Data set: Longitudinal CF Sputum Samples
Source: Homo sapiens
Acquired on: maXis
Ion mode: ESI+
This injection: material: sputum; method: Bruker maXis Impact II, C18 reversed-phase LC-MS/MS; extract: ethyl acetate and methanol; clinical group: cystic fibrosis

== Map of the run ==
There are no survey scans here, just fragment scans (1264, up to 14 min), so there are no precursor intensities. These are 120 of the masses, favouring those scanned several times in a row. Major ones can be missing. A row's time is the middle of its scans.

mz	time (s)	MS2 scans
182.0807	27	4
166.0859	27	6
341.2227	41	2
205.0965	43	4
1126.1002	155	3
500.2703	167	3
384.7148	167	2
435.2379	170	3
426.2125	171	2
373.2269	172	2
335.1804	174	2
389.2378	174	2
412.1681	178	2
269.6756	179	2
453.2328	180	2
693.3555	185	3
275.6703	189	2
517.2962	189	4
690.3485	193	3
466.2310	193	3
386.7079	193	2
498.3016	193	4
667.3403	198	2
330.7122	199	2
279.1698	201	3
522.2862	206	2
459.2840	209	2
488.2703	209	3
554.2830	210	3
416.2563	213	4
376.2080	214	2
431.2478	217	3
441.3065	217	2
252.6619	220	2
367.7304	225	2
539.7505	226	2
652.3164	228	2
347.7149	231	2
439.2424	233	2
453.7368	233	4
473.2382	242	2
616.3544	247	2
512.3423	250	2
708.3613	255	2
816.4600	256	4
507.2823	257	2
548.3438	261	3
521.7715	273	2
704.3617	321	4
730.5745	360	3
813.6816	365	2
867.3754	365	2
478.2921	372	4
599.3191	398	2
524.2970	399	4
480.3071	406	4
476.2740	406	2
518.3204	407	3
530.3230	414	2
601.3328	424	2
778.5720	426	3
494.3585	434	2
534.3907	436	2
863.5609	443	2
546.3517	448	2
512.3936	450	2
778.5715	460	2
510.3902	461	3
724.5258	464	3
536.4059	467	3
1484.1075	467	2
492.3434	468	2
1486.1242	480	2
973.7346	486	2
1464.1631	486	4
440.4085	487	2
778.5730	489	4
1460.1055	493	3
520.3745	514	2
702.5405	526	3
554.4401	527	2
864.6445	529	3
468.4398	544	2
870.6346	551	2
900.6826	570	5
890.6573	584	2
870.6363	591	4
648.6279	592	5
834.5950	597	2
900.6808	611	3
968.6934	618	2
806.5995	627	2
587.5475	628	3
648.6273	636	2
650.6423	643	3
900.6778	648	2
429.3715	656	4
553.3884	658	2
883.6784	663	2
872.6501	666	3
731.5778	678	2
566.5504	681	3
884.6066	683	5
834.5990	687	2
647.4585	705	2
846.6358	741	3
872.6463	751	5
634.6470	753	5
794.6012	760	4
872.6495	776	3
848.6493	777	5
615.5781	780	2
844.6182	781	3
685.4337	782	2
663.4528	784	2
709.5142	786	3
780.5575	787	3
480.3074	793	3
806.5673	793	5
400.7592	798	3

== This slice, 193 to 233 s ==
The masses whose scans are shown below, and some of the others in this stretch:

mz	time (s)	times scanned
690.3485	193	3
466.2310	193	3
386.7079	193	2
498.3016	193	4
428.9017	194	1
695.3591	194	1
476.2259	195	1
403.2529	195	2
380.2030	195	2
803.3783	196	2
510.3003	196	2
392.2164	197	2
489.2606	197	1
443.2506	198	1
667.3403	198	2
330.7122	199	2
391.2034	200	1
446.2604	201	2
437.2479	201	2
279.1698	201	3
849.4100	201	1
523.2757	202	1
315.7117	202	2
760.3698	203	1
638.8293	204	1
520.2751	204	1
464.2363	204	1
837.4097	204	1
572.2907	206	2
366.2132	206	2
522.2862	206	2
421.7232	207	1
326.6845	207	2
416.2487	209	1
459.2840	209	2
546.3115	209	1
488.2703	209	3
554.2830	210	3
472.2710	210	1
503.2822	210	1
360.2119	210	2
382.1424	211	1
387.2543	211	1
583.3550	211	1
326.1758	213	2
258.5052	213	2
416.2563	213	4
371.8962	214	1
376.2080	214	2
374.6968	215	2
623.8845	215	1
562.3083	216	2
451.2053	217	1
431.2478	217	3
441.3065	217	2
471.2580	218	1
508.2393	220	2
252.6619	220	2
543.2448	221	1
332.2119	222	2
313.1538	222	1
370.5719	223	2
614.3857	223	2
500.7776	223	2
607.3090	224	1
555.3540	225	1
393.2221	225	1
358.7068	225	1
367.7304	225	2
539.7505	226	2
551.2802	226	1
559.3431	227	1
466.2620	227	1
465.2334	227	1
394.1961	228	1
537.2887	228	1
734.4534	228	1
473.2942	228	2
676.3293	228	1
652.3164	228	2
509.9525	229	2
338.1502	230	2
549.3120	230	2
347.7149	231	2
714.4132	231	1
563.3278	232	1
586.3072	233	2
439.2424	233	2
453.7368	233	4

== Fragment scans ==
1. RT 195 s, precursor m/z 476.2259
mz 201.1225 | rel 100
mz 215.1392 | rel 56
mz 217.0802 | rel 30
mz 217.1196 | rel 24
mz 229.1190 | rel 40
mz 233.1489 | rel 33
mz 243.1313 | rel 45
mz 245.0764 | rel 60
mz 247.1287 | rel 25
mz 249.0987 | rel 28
No annotation.

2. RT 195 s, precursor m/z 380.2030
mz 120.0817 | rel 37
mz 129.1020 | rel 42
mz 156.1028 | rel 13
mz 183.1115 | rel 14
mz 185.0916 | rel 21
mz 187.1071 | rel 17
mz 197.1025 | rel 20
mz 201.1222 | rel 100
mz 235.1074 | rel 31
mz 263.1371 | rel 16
By mass alone: 129.1020 C6H13N2O+.

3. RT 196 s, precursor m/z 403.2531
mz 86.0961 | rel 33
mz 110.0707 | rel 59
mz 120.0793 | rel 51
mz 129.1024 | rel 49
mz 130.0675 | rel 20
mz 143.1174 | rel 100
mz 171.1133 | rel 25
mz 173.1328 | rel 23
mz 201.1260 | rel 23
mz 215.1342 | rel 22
Tentative composition C18H35N4O6+. This spectrum alone may not be enough to confirm it. Estimated probability 0.60.
Fragment ions: 201.1260 = C14H17O+; 173.1328 = C13H17+; 171.1133 = C8H15N2O2+; 143.1174 = C7H15N2O+; 129.1024 = C6H13N2O+; 110.0707 = C5H8N3+; 86.0961 = C5H12N+

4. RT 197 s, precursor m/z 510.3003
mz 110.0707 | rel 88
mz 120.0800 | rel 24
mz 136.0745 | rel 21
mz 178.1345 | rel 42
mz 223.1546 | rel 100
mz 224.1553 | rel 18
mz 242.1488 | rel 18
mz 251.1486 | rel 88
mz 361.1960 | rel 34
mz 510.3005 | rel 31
Ion C23H40N7O6+, likely [M+H]+ of C23H39N7O6; structure open. Estimated probability 0.86.
Fragment ions: 510.3005 = precursor; 361.1960 = C17H25N6O3+; 242.1488 = C11H20N3O3+; 223.1546 = C11H19N4O+; 178.1345 = C12H18O+•; 136.0745 = C8H10NO+; 120.0800 = C8H10N+; 110.0707 = C5H8N3+

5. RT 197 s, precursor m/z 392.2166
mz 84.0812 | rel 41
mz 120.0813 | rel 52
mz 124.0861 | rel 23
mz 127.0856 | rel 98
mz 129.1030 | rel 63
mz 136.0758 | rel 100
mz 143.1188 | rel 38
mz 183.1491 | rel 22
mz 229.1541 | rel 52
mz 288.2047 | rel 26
Ion C20H30N3O5+, likely [M+H]+ of C20H29N3O5; structure open. A better scan would help confirm this. Estimated probability 0.76.
Structure candidates for C20H29N3O5 [M+H]+, most likely first: 0.15 Tyr-Pro-Ile, CCC(C)C(NC(=O)C1CCCN1C(=O)C(N)Cc1ccc(O)cc1)C(=O)O; 0.08 Tyr-Pro-Leu, CC(C)CC(NC(=O)C1CCCN1C(=O)C(N)Cc1ccc(O)cc1)C(=O)O; 0.77 none of these
Fragment ions: 229.1541 = C11H21N2O3+; 183.1491 = C10H19N2O+; 136.0758 = C8H10NO+; 127.0856 = C6H11N2O+; 124.0861 = C6H10N3+; 120.0813 = C8H10N+; 84.0812 = C5H10N+

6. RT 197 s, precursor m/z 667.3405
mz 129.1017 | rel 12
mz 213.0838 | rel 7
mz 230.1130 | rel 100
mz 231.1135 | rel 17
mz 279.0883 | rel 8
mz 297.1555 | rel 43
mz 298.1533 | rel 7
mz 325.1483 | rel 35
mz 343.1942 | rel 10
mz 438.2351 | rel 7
By mass alone: 129.1017 C6H13N2O+.

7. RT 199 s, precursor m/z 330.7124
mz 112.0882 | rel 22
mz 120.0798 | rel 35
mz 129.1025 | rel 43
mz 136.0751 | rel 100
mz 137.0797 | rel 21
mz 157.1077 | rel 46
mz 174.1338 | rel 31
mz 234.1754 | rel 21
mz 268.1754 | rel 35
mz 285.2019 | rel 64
By mass alone: 129.1025 C6H13N2O+, 120.0798 C8H10N+. Possible markers: 120.0798 (phenylalanine immonium).

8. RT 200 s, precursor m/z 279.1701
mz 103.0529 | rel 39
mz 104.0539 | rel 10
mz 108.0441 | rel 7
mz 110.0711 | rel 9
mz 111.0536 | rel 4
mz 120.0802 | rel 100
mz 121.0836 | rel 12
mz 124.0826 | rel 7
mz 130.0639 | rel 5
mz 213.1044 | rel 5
Tentatively Phenylalanylisoleucine, CCC(C)C(NC(=O)C(N)Cc1ccccc1)C(=O)O or a related isomer (C15H22N2O3, [M+H]+). Estimated probability 0.58.
Structure candidates for C15H22N2O3 [M+H]+, most likely first: 0.07 H-Phe-Leu-OH, CC(C)CC(NC(=O)C(N)Cc1ccccc1)C(=O)O; 0.07 Phenylalanylisoleucine, CCC(C)C(NC(=O)C(N)Cc1ccccc1)C(=O)O; 0.86 none of these
Fragment ions: 130.0639 = C9H8N+; 120.0802 = C8H10N+; 108.0441 = C6H6NO+

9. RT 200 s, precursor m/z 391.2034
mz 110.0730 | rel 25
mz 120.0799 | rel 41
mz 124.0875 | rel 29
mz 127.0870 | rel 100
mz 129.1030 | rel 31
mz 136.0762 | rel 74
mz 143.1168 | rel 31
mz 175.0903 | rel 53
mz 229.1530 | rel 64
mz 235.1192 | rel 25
By mass alone: 120.0799 C8H10N+. Possible markers: 120.0799 (phenylalanine immonium).

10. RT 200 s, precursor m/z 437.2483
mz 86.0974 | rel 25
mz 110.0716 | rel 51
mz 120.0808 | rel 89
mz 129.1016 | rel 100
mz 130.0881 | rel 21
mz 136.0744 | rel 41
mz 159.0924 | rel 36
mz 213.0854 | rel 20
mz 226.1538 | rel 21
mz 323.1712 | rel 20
By mass alone: 129.1016 C6H13N2O+, 120.0808 C8H10N+. Possible markers: 120.0808 (phenylalanine immonium).

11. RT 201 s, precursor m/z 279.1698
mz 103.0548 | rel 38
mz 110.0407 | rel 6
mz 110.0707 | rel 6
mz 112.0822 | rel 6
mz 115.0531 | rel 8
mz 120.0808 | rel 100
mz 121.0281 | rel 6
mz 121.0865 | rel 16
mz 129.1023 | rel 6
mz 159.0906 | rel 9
Ion C15H23N2O3+, likely [M+H]+ of C15H22N2O3; structure open. Estimated probability 0.94.
Fragment ions: 159.0906 = C10H11N2+; 129.1023 = C6H13N2O+; 121.0281 = C7H5O2+; 120.0808 = C8H10N+; 115.0531 = C9H7+; 103.0548 = C8H7+

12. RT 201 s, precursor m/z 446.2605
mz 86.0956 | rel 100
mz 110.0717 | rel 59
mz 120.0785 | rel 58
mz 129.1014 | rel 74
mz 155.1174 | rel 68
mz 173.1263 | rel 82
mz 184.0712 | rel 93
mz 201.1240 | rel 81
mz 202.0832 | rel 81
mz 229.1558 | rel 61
By mass alone: 155.1174 C8H15N2O+, 86.0956 C5H12N+.

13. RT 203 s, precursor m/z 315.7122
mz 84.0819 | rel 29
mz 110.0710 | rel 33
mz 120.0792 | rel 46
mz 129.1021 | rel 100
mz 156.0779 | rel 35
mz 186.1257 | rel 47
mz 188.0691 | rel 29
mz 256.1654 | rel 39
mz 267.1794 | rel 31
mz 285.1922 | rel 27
By mass alone: 110.0710 C5H8N3+. Possible markers: 110.0710 (histidine immonium).

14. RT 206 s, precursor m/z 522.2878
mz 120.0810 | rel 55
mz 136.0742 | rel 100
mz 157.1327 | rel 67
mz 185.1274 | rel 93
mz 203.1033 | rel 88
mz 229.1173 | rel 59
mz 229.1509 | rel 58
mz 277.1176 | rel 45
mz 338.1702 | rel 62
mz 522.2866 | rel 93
By mass alone: 120.0810 C8H10N+. Possible markers: 120.0810 (phenylalanine immonium).

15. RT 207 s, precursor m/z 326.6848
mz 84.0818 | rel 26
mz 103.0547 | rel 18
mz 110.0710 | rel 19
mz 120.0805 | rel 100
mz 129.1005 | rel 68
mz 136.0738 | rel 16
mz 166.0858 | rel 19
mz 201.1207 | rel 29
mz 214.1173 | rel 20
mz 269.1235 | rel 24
By mass alone: 120.0805 C8H10N+, 110.0710 C5H8N3+. Possible markers: 120.0805 (phenylalanine immonium), 110.0710 (histidine immonium).

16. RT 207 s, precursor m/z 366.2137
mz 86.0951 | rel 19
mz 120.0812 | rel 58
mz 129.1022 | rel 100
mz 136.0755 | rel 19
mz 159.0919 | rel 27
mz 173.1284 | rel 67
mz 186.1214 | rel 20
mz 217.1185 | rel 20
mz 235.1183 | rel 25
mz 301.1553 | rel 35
By mass alone: 173.1284 C8H17N2O2+, 136.0755 C8H10NO+, 129.1022 C6H13N2O+. Possible markers: 136.0755 (tyrosine immonium).

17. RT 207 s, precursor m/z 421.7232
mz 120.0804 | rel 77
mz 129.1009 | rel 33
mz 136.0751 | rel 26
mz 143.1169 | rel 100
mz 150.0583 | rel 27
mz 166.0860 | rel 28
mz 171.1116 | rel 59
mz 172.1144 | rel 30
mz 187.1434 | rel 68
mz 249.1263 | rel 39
By mass alone: 166.0860 C9H12NO2+, 136.0751 C8H10NO+, 120.0804 C8H10N+. Possible markers: 136.0751 (tyrosine immonium), 120.0804 (phenylalanine immonium).

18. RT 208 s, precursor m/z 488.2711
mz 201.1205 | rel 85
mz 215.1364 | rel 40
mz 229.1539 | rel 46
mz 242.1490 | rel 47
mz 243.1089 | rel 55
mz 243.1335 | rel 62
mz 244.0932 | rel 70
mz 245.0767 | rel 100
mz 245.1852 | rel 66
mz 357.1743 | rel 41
Ion C21H38N5O8+, likely [M+H]+ of C21H37N5O8; structure open. Estimated probability 0.87.
Fragment ions: 245.1852 = C12H25N2O3+; 245.0767 = C9H13N2O6+; 244.0932 = C11H16O6+•; 243.1335 = C11H19N2O4+; 243.1089 = C9H15N4O4+; 242.1490 = C11H20N3O3+; 229.1539 = C11H21N2O3+

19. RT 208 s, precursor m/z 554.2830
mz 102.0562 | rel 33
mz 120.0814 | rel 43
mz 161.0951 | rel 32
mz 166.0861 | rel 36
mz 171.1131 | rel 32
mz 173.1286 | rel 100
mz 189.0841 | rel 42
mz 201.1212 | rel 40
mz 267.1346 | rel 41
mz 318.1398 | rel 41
Ion C25H40N5O9+, likely [M+H]+ of C25H39N5O9; structure open. A better scan would help confirm this. Estimated probability 0.74.
Fragment ions: 318.1398 = C11H20N5O6+; 173.1286 = C8H17N2O2+; 171.1131 = C8H15N2O2+; 166.0861 = C9H12NO2+; 161.0951 = C11H13O+; 120.0814 = C8H10N+

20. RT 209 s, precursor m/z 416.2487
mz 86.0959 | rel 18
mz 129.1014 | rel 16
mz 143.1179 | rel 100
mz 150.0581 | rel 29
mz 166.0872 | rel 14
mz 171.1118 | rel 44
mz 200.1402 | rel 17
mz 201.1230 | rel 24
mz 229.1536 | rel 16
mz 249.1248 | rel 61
Tentative composition C18H34N5O6+. Estimated probability 0.53.
Structure candidates for C18H33N5O6 [M+H]+, most likely first: 0.08 CC(C)CC(NC(=O)CNC(=O)CNC(=O)C(CC(C)C)NC(=O)CN)C(=O)O; 0.04 CCC(C)C(NC(=O)C(CC(N)=O)NC(=O)C(NC(=O)CN)C(C)CC)C(=O)O (in silico); 0.88 none of these
Fragment ions: 229.1536 = C11H21N2O3+; 201.1230 = C9H17N2O3+; 171.1118 = C8H15N2O2+; 143.1179 = C7H15N2O+; 129.1014 = C6H13N2O+; 86.0959 = C5H12N+

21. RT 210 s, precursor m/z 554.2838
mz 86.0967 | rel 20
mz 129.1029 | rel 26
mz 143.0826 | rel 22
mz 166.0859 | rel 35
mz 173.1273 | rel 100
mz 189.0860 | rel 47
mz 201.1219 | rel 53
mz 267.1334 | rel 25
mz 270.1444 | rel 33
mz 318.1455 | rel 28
Ion C25H40N5O9+, likely [M+H]+ of C25H39N5O9; structure open. Estimated probability 0.78.
Fragment ions: 318.1455 = C18H22O5+•; 270.1444 = C12H20N3O4+; 267.1334 = C13H19N2O4+; 189.0860 = C7H13N2O4+; 173.1273 = C8H17N2O2+; 166.0859 = C9H12NO2+; 129.1029 = C6H13N2O+; 86.0967 = C5H12N+

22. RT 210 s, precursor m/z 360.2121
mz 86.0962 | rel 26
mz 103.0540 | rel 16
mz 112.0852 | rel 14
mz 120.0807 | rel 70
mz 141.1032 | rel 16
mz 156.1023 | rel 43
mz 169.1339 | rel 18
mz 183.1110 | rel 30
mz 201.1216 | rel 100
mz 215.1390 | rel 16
Ion C16H30N3O6+, likely [M+H]+ of C16H29N3O6; structure open. A better scan would help confirm this. Estimated probability 0.74.
Structure candidates for C16H29N3O6 [M+H]+, most likely first: 0.07 Asp-Ile-Ile, CCC(C)C(NC(=O)C(NC(=O)C(N)CC(=O)O)C(C)CC)C(=O)O; 0.07 Asp-Leu-Leu, CC(C)CC(NC(=O)C(CC(C)C)NC(=O)C(N)CC(=O)O)C(=O)O; 0.07 Asp-Ile-Leu, CCC(C)C(NC(=O)C(N)CC(=O)O)C(=O)NC(CC(C)C)C(=O)O; 0.05 Leu-Asp-Leu, CC(C)CC(N)C(=O)NC(CC(=O)O)C(=O)NC(CC(C)C)C(=O)O; 0.04 Asp-Leu-Ile, CCC(C)C(NC(=O)C(CC(C)C)NC(=O)C(N)CC(=O)O)C(=O)O; 0.70 none of these
Fragment ions: 215.1390 = C10H19N2O3+; 169.1339 = C9H17N2O+; 156.1023 = C8H14NO2+; 120.0807 = C8H10N+; 103.0540 = C8H7+; 86.0962 = C5H12N+

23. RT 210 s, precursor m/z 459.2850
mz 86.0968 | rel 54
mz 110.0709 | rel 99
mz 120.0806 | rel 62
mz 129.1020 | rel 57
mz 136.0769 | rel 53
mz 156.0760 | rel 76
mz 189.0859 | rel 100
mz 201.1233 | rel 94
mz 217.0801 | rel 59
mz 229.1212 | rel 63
By mass alone: 156.0760 C6H10N3O2+, 129.1020 C6H13N2O+, 120.0806 C8H10N+, 110.0709 C5H8N3+, 86.0968 C5H12N+. Possible markers: 120.0806 (phenylalanine immonium), 110.0709 (histidine immonium), 86.0968 (leucine or isoleucine immonium).

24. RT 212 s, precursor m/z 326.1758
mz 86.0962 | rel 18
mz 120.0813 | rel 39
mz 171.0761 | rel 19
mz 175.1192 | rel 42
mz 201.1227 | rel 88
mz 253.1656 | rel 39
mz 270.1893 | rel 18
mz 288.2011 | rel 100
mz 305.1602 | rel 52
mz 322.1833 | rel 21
By mass alone: 86.0962 C5H12N+. Possible markers: 86.0962 (leucine or isoleucine immonium).

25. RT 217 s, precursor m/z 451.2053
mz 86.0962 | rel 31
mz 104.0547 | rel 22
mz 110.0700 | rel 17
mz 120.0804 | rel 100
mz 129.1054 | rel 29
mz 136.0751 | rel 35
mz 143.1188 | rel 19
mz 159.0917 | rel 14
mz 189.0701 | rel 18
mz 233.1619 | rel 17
By mass alone: 159.0917 C10H11N2+, 136.0751 C8H10NO+, 120.0804 C8H10N+, 86.0962 C5H12N+. Possible markers: 136.0751 (tyrosine immonium), 120.0804 (phenylalanine immonium), 86.0962 (leucine or isoleucine immonium).

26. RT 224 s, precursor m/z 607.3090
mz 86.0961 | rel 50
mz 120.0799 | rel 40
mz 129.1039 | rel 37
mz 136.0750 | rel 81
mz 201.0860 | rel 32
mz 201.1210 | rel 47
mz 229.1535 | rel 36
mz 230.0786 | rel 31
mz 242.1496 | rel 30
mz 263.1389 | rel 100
Tentative composition C28H43N6O9+. A better scan would help confirm this. Estimated probability 0.69.
Fragment ions: 263.1389 = C14H19N2O3+; 242.1496 = C11H20N3O3+; 229.1535 = C11H21N2O3+; 201.0860 = C8H13N2O4+; 136.0750 = C8H10NO+; 120.0799 = C8H10N+; 86.0961 = C5H12N+

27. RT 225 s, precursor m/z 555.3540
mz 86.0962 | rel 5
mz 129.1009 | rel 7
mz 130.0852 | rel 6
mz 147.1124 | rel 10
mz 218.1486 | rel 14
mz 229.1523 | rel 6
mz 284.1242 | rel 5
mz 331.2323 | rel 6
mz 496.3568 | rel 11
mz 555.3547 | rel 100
By mass alone: 147.1124 C6H15N2O2+, 86.0962 C5H12N+. Possible markers: 86.0962 (leucine or isoleucine immonium).

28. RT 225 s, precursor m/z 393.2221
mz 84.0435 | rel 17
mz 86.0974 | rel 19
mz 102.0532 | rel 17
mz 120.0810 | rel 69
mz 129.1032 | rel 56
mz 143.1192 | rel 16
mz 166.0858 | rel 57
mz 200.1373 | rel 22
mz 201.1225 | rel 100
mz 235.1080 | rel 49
By mass alone: 120.0810 C8H10N+, 84.0435 C4H6NO+. Possible markers: 120.0810 (phenylalanine immonium), 84.0435 (glutamate or glutamine fragment).

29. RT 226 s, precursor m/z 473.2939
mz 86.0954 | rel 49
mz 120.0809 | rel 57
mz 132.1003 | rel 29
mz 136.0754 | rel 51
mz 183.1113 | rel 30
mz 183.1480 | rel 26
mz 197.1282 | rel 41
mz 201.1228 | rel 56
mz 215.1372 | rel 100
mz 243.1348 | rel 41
By mass alone: 136.0754 C8H10NO+, 120.0809 C8H10N+. Possible markers: 136.0754 (tyrosine immonium), 120.0809 (phenylalanine immonium).

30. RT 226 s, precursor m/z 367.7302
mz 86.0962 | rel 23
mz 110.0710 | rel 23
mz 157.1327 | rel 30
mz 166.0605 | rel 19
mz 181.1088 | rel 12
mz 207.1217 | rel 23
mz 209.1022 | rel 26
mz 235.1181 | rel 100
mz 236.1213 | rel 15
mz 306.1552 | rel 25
By mass alone: 110.0710 C5H8N3+, 86.0962 C5H12N+. Possible markers: 110.0710 (histidine immonium), 86.0962 (leucine or isoleucine immonium).

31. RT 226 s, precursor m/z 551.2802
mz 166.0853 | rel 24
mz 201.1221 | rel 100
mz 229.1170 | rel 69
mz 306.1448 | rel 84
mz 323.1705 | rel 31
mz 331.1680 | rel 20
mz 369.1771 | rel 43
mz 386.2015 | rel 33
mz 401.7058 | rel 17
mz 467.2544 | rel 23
Ion C25H39N6O8+, likely [M+H]+ of C25H38N6O8; structure open. Estimated probability 0.96.
Fragment ions: 386.2015 = C16H28N5O6+; 306.1448 = C15H20N3O4+; 229.1170 = C10H17N2O4+; 201.1221 = C9H17N2O3+; 166.0853 = C9H12NO2+

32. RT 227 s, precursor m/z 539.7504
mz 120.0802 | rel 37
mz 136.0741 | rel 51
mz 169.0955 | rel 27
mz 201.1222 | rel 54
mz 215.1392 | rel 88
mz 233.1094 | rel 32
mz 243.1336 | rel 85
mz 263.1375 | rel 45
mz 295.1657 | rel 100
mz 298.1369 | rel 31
By mass alone: 120.0802 C8H10N+. Possible markers: 120.0802 (phenylalanine immonium).

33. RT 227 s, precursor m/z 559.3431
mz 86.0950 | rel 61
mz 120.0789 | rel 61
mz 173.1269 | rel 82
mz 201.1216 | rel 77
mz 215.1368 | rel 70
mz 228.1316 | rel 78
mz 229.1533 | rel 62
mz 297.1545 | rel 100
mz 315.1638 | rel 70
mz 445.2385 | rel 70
Ion C25H47N6O8+, likely [M+H]+ of C25H46N6O8; structure open. Estimated probability 0.88. Class: Carboxylic acids and derivatives. A better scan would help confirm this.
Fragment ions: 445.2385 = C18H33N6O7+; 229.1533 = C11H21N2O3+; 228.1316 = C8H16N6O2+•

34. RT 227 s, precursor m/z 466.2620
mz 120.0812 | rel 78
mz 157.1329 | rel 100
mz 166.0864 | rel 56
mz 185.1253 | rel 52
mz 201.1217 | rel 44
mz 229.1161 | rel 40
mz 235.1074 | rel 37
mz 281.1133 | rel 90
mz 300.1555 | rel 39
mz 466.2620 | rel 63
By mass alone: 166.0864 C9H12NO2+, 157.1329 C8H17N2O+.

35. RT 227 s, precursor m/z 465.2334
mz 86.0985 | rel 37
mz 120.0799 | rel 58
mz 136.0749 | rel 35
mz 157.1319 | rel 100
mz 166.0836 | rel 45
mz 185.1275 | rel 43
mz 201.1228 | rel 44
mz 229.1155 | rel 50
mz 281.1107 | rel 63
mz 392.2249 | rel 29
Tentative composition C22H33N4O7+.

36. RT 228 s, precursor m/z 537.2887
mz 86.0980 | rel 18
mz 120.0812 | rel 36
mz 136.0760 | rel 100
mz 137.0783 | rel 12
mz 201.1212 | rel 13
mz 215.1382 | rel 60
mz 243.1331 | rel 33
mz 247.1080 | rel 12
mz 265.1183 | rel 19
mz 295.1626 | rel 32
Ion C26H41N4O8+, likely [M+H]+ of C26H40N4O8; structure open. Estimated probability 0.96. Class: Polypeptides.
Fragment ions: 265.1183 = C13H17N2O4+; 247.1080 = C13H15N2O3+; 243.1331 = C11H19N2O4+; 215.1382 = C10H19N2O3+; 136.0760 = C8H10NO+; 120.0812 = C8H10N+

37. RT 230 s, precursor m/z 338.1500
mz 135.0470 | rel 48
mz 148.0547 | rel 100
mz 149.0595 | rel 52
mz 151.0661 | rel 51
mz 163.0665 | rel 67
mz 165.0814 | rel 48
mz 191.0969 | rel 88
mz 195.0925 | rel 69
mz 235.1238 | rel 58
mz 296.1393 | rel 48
The ion is C16H21FN3O4+. Estimated probability 1.00. Class: Oxazinanes.
Fragment ions: 296.1393 = C14H19FN3O3+ (loss of C2H2O); 235.1238 = C13H16FN2O+; 195.0925 = C10H12FN2O+; 191.0969 = C11H12FN2+; 165.0814 = C9H10FN2+; 163.0665 = C9H8FN2+; 151.0661 = C8H8FN2+; 148.0547 = C9H7FN+; 135.0470 = C8H6FN+•

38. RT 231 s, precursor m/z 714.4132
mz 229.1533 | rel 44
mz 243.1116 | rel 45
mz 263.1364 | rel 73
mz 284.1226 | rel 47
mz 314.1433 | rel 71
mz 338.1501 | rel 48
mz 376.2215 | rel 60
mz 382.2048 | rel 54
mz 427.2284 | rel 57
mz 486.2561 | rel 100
No confident match or formula.

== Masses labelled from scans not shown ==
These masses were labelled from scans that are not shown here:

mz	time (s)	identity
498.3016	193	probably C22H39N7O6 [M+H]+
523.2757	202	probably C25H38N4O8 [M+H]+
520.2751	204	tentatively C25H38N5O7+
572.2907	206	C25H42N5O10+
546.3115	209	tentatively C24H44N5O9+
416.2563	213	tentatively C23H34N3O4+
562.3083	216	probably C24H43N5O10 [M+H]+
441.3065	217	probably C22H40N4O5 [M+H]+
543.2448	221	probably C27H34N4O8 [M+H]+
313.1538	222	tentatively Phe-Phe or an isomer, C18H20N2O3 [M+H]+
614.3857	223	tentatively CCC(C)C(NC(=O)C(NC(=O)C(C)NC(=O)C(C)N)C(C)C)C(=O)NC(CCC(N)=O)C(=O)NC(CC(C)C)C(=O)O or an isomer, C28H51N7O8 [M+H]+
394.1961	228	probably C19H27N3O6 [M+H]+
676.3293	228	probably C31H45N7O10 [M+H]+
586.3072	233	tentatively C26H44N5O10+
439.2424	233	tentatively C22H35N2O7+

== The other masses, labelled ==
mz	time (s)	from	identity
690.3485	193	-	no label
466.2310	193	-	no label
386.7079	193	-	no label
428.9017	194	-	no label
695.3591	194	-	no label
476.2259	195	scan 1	no label
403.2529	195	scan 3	tentatively C18H35N4O6+
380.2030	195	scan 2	no label
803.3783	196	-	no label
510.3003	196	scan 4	probably C23H39N7O6 [M+H]+
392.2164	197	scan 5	probably C20H29N3O5 [M+H]+
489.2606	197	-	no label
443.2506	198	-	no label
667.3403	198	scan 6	no label
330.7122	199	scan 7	no label
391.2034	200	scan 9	no label
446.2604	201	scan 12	no label
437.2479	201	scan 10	no label
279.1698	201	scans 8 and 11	tentatively Phenylalanylisoleucine or an isomer, C15H22N2O3 [M+H]+
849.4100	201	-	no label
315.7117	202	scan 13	no label
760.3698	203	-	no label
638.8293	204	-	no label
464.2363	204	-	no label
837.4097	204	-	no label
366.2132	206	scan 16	no label
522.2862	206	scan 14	no label
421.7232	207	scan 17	no label
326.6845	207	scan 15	no label
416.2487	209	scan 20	tentatively C18H34N5O6+
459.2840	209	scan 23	no label
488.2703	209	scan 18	probably C21H37N5O8 [M+H]+
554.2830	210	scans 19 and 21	probably C25H39N5O9 [M+H]+
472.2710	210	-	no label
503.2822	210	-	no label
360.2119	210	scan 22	probably C16H29N3O6 [M+H]+
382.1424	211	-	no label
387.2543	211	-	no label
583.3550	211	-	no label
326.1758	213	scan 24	no label
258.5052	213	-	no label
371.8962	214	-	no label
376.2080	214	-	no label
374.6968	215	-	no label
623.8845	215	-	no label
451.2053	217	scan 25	no label
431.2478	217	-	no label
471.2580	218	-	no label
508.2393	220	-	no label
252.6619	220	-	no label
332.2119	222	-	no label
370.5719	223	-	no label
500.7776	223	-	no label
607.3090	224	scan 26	tentatively C28H43N6O9+
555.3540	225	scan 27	no label
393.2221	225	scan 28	no label
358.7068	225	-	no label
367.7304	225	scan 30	no label
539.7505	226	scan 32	no label
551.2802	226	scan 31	probably C25H38N6O8 [M+H]+
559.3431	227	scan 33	probably C25H46N6O8 [M+H]+
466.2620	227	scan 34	no label
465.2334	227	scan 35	tentatively C22H33N4O7+
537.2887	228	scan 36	probably C26H40N4O8 [M+H]+
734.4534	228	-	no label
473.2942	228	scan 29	no label
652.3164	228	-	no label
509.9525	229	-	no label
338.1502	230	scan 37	C16H21FN3O4+
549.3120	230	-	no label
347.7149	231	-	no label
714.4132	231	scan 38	no label
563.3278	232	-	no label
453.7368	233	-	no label